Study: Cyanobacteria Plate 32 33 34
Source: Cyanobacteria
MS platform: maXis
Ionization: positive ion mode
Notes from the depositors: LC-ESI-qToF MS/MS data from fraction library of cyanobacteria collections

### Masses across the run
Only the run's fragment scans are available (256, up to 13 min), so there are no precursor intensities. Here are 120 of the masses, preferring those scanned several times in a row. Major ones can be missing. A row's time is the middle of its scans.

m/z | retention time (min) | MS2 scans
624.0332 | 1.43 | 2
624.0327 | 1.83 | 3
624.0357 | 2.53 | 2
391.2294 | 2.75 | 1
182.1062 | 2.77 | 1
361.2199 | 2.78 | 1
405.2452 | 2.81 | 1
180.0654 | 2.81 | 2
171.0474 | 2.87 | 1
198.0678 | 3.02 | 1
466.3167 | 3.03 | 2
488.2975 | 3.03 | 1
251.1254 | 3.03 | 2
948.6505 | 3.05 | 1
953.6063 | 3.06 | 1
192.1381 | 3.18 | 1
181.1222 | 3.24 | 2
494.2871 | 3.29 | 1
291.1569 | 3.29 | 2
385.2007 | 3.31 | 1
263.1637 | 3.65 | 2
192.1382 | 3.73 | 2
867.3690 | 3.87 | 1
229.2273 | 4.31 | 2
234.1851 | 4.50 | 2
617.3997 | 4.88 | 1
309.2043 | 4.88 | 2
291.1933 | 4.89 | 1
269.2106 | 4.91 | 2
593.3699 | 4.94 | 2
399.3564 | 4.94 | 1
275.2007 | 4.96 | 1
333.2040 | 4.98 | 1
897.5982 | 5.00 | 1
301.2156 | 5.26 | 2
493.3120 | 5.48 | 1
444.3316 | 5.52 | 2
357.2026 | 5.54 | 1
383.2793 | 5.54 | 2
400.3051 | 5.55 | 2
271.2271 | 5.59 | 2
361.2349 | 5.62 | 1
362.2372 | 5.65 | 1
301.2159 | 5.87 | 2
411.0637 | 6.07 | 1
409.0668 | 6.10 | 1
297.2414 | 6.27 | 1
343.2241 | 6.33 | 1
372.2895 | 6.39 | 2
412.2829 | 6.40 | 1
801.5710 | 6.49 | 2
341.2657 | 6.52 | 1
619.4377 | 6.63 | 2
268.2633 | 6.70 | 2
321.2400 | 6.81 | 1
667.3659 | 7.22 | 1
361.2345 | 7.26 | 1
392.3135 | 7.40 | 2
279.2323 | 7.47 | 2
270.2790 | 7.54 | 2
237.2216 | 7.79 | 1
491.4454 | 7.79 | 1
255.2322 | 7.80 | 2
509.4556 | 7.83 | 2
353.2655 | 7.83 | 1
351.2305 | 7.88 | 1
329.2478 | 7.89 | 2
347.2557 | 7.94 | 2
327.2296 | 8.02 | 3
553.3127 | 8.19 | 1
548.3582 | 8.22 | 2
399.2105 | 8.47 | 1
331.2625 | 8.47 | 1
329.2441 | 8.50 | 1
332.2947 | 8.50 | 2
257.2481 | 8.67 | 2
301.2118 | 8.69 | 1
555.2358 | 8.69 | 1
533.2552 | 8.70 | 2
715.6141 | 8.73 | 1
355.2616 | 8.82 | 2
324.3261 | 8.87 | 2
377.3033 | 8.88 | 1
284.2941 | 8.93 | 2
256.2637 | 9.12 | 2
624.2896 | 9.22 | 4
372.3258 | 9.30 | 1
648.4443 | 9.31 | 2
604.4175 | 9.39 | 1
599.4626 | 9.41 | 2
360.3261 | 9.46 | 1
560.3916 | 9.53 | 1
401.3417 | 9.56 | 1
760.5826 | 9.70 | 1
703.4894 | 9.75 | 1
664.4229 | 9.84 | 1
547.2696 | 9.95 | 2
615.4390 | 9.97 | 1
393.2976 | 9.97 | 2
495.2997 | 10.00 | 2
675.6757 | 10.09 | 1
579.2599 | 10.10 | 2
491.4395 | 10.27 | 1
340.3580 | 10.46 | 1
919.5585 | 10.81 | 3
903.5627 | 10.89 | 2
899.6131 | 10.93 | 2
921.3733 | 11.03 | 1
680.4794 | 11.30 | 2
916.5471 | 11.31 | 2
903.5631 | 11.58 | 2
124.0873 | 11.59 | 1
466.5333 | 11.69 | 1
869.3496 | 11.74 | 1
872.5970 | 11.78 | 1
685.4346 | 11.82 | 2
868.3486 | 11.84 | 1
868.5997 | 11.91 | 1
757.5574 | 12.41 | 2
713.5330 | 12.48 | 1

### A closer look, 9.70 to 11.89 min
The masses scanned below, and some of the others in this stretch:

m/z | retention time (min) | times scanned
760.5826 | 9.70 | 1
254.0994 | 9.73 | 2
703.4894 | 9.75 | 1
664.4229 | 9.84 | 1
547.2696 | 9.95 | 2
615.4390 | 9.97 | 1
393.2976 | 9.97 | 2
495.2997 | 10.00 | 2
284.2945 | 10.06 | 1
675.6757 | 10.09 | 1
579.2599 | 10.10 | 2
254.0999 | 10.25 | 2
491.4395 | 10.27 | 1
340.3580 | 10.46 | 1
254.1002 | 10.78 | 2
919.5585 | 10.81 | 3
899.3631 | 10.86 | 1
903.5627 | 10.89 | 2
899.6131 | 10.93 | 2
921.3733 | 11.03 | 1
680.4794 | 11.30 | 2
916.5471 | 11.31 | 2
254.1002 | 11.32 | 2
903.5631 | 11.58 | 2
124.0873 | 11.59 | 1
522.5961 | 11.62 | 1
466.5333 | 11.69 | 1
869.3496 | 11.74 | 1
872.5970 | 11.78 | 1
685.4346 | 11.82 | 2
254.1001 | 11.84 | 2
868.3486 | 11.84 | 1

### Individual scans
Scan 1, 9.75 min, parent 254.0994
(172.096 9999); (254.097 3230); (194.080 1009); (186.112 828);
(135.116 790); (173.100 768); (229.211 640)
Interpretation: Ion C10H17NNaO5+, likely [M+Na]+ of C10H17NO5; structure open. Class: Carboxylic acids and derivatives.
Fragment ions:
  m/z 172.096 C8H14NO3+
  m/z 186.112 C9H16NO3+
  m/z 254.097 C10H17NNaO5+ precursor
Ranked candidates for C10H17NO5 [M+Na]+:
  2-[acetyl(2-acetyloxyethyl)amino]ethyl acetate, CC(=O)OCCN(CCOC(C)=O)C(C)=O, p=42%
  (2-acetamido-3-acetyloxybutyl) acetate, CC(=O)NC(COC(C)=O)C(C)OC(C)=O, p=4%
  CC(=O)OCC(COC(C)=O)N(C)C(C)=O (in silico), p=3%
  not listed, p=51%

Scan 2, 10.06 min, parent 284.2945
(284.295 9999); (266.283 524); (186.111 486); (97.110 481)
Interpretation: Ion C18H38NO+, likely [M+H]+ of C18H37NO; structure open.

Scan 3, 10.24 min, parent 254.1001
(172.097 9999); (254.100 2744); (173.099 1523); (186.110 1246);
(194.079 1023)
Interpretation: Ion C10H17NNaO5+, likely [M+Na]+ of C10H17NO5; structure open. Class: Carboxylic acids and derivatives.
Fragment ions:
  m/z 172.097 C8H14NO3+
  m/z 194.079 C8H13NNaO3+
  m/z 254.100 C10H17NNaO5+ precursor
Ranked candidates for C10H17NO5 [M+Na]+:
  2-[acetyl(2-acetyloxyethyl)amino]ethyl acetate, CC(=O)OCCN(CCOC(C)=O)C(C)=O, p=42%
  (2-acetamido-3-acetyloxybutyl) acetate, CC(=O)NC(COC(C)=O)C(C)OC(C)=O, p=4%
  CC(=O)OCC(COC(C)=O)N(C)C(C)=O (in silico), p=3%
  not listed, p=51%

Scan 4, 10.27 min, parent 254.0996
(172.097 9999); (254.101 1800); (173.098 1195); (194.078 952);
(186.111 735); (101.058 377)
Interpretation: Ion C10H17NNaO5+, likely [M+Na]+ of C10H17NO5; structure open. Class: Carboxylic acids and derivatives.
Fragment ions:
  m/z 172.097 C8H14NO3+
  m/z 194.078 C8H13NNaO3+
  m/z 254.101 C10H17NNaO5+ precursor
Ranked candidates for C10H17NO5 [M+Na]+:
  2-[acetyl(2-acetyloxyethyl)amino]ethyl acetate, CC(=O)OCCN(CCOC(C)=O)C(C)=O, p=42%
  (2-acetamido-3-acetyloxybutyl) acetate, CC(=O)NC(COC(C)=O)C(C)OC(C)=O, p=4%
  CC(=O)OCC(COC(C)=O)N(C)C(C)=O (in silico), p=3%
  not listed, p=51%

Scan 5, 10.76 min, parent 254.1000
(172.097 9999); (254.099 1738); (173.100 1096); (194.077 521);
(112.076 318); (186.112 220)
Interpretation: Ion C10H17NNaO5+, likely [M+Na]+ of C10H17NO5; structure open. Class: Carboxylic acids and derivatives.
Fragment ions:
  m/z 172.097 C8H14NO3+
  m/z 254.099 C10H17NNaO5+ precursor
Ranked candidates for C10H17NO5 [M+Na]+:
  2-[acetyl(2-acetyloxyethyl)amino]ethyl acetate, CC(=O)OCCN(CCOC(C)=O)C(C)=O, p=42%
  (2-acetamido-3-acetyloxybutyl) acetate, CC(=O)NC(COC(C)=O)C(C)OC(C)=O, p=4%
  CC(=O)OCC(COC(C)=O)N(C)C(C)=O (in silico), p=3%
  not listed, p=51%

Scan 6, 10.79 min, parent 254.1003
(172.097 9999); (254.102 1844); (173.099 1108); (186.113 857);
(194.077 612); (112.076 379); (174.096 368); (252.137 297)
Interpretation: Ion C10H17NNaO5+, likely [M+Na]+ of C10H17NO5; structure open. Class: Carboxylic acids and derivatives.
Fragment ions:
  m/z 172.097 C8H14NO3+
  m/z 186.113 C9H16NO3+
  m/z 254.102 C10H17NNaO5+ precursor
Ranked candidates for C10H17NO5 [M+Na]+:
  2-[acetyl(2-acetyloxyethyl)amino]ethyl acetate, CC(=O)OCCN(CCOC(C)=O)C(C)=O, p=42%
  (2-acetamido-3-acetyloxybutyl) acetate, CC(=O)NC(COC(C)=O)C(C)OC(C)=O, p=4%
  CC(=O)OCC(COC(C)=O)N(C)C(C)=O (in silico), p=3%
  not listed, p=51%

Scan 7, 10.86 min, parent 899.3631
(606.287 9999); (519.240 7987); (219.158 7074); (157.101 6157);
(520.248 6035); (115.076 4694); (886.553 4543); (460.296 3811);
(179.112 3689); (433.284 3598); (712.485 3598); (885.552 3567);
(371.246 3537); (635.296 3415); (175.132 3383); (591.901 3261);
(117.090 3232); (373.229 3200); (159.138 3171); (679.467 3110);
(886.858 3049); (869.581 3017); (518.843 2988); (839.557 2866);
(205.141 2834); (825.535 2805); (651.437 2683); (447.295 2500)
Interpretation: Fragments with one fitting formula: 157.101 C12H13+, 115.076 C6H11O2+.

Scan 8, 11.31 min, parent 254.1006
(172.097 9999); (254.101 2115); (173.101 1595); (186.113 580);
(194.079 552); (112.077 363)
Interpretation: Ion C10H17NNaO5+, likely [M+Na]+ of C10H17NO5; structure open. Class: Carboxylic acids and derivatives.
Fragment ions:
  m/z 172.097 C8H14NO3+
  m/z 186.113 C9H16NO3+
  m/z 194.079 C8H13NNaO3+
  m/z 254.101 C10H17NNaO5+ precursor
Ranked candidates for C10H17NO5 [M+Na]+:
  2-[acetyl(2-acetyloxyethyl)amino]ethyl acetate, CC(=O)OCCN(CCOC(C)=O)C(C)=O, p=42%
  (2-acetamido-3-acetyloxybutyl) acetate, CC(=O)NC(COC(C)=O)C(C)OC(C)=O, p=4%
  CC(=O)OCC(COC(C)=O)N(C)C(C)=O (in silico), p=3%
  not listed, p=51%

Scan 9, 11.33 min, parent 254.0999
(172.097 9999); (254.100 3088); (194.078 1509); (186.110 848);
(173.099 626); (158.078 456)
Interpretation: Ion C10H17NNaO5+, likely [M+Na]+ of C10H17NO5; structure open. Class: Carboxylic acids and derivatives.
Fragment ions:
  m/z 172.097 C8H14NO3+
  m/z 194.078 C8H13NNaO3+
  m/z 254.100 C10H17NNaO5+ precursor
Ranked candidates for C10H17NO5 [M+Na]+:
  2-[acetyl(2-acetyloxyethyl)amino]ethyl acetate, CC(=O)OCCN(CCOC(C)=O)C(C)=O, p=42%
  (2-acetamido-3-acetyloxybutyl) acetate, CC(=O)NC(COC(C)=O)C(C)OC(C)=O, p=4%
  CC(=O)OCC(COC(C)=O)N(C)C(C)=O (in silico), p=3%
  not listed, p=51%

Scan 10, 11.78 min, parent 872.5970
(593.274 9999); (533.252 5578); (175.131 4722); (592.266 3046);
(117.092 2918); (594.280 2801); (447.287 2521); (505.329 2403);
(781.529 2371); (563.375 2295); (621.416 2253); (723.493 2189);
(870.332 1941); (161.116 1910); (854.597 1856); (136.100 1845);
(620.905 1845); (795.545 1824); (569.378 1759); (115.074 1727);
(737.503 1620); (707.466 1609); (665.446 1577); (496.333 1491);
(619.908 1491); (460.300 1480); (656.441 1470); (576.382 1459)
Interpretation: Losses from the precursor: C3H9NO2 to 781.529. Fragments with one fitting formula: 117.092 C6H13O2+.

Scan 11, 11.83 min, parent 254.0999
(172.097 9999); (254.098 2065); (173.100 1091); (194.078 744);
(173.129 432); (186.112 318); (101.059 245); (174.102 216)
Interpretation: Ion C10H17NNaO5+, likely [M+Na]+ of C10H17NO5; structure open. Class: Carboxylic acids and derivatives.
Fragment ions:
  m/z 172.097 C8H14NO3+
  m/z 194.078 C8H13NNaO3+
  m/z 254.098 C10H17NNaO5+ precursor
Ranked candidates for C10H17NO5 [M+Na]+:
  2-[acetyl(2-acetyloxyethyl)amino]ethyl acetate, CC(=O)OCCN(CCOC(C)=O)C(C)=O, p=42%
  (2-acetamido-3-acetyloxybutyl) acetate, CC(=O)NC(COC(C)=O)C(C)OC(C)=O, p=4%
  CC(=O)OCC(COC(C)=O)N(C)C(C)=O (in silico), p=3%
  not listed, p=51%

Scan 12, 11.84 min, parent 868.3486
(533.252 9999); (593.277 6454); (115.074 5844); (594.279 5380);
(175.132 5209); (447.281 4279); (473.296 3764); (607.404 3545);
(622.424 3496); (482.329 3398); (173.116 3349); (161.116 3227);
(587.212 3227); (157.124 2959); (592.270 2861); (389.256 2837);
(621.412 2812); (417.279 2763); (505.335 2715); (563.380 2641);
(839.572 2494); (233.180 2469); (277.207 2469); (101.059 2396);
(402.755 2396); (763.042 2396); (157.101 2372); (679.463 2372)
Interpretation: Fragments with one fitting formula: 157.101 C12H13+.

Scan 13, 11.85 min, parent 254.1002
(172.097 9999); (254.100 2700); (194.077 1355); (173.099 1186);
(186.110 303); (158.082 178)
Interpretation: Ion C10H17NNaO5+, likely [M+Na]+ of C10H17NO5; structure open. Class: Carboxylic acids and derivatives.
Fragment ions:
  m/z 172.097 C8H14NO3+
  m/z 254.100 C10H17NNaO5+ precursor
Ranked candidates for C10H17NO5 [M+Na]+:
  2-[acetyl(2-acetyloxyethyl)amino]ethyl acetate, CC(=O)OCCN(CCOC(C)=O)C(C)=O, p=42%
  (2-acetamido-3-acetyloxybutyl) acetate, CC(=O)NC(COC(C)=O)C(C)OC(C)=O, p=4%
  CC(=O)OCC(COC(C)=O)N(C)C(C)=O (in silico), p=3%
  not listed, p=51%

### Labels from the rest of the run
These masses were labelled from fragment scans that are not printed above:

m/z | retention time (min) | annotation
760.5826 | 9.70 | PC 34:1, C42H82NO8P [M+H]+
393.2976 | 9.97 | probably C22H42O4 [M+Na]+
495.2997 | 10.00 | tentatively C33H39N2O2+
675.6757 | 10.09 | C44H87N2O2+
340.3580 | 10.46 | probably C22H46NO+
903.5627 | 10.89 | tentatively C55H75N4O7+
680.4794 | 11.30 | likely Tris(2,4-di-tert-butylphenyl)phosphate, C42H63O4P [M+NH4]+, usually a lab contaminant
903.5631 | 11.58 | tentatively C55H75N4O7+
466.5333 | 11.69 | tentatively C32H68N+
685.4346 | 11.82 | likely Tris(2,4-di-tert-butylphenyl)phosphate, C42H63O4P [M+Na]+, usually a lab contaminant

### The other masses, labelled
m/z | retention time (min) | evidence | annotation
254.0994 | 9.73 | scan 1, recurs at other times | probably C10H17NO5 [M+Na]+ (perhaps background, or a peak's tail)
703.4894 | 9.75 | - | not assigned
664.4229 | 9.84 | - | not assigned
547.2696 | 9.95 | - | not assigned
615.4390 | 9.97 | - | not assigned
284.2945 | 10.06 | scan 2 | probably C18H37NO [M+H]+
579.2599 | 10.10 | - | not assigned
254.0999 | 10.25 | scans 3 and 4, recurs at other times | probably C10H17NO5 [M+Na]+ (perhaps background, or a peak's tail)
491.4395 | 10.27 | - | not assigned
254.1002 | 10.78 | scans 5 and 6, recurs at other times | probably C10H17NO5 [M+Na]+ (perhaps background, or a peak's tail)
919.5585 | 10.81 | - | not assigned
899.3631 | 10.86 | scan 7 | not assigned
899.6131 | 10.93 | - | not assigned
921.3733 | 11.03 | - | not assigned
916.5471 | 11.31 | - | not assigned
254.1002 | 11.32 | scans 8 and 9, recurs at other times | probably C10H17NO5 [M+Na]+ (perhaps background, or a peak's tail)
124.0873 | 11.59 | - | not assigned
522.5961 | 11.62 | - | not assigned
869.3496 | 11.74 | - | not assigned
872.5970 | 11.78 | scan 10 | not assigned
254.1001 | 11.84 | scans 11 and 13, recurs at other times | probably C10H17NO5 [M+Na]+ (perhaps background, or a peak's tail)
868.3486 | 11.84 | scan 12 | not assigned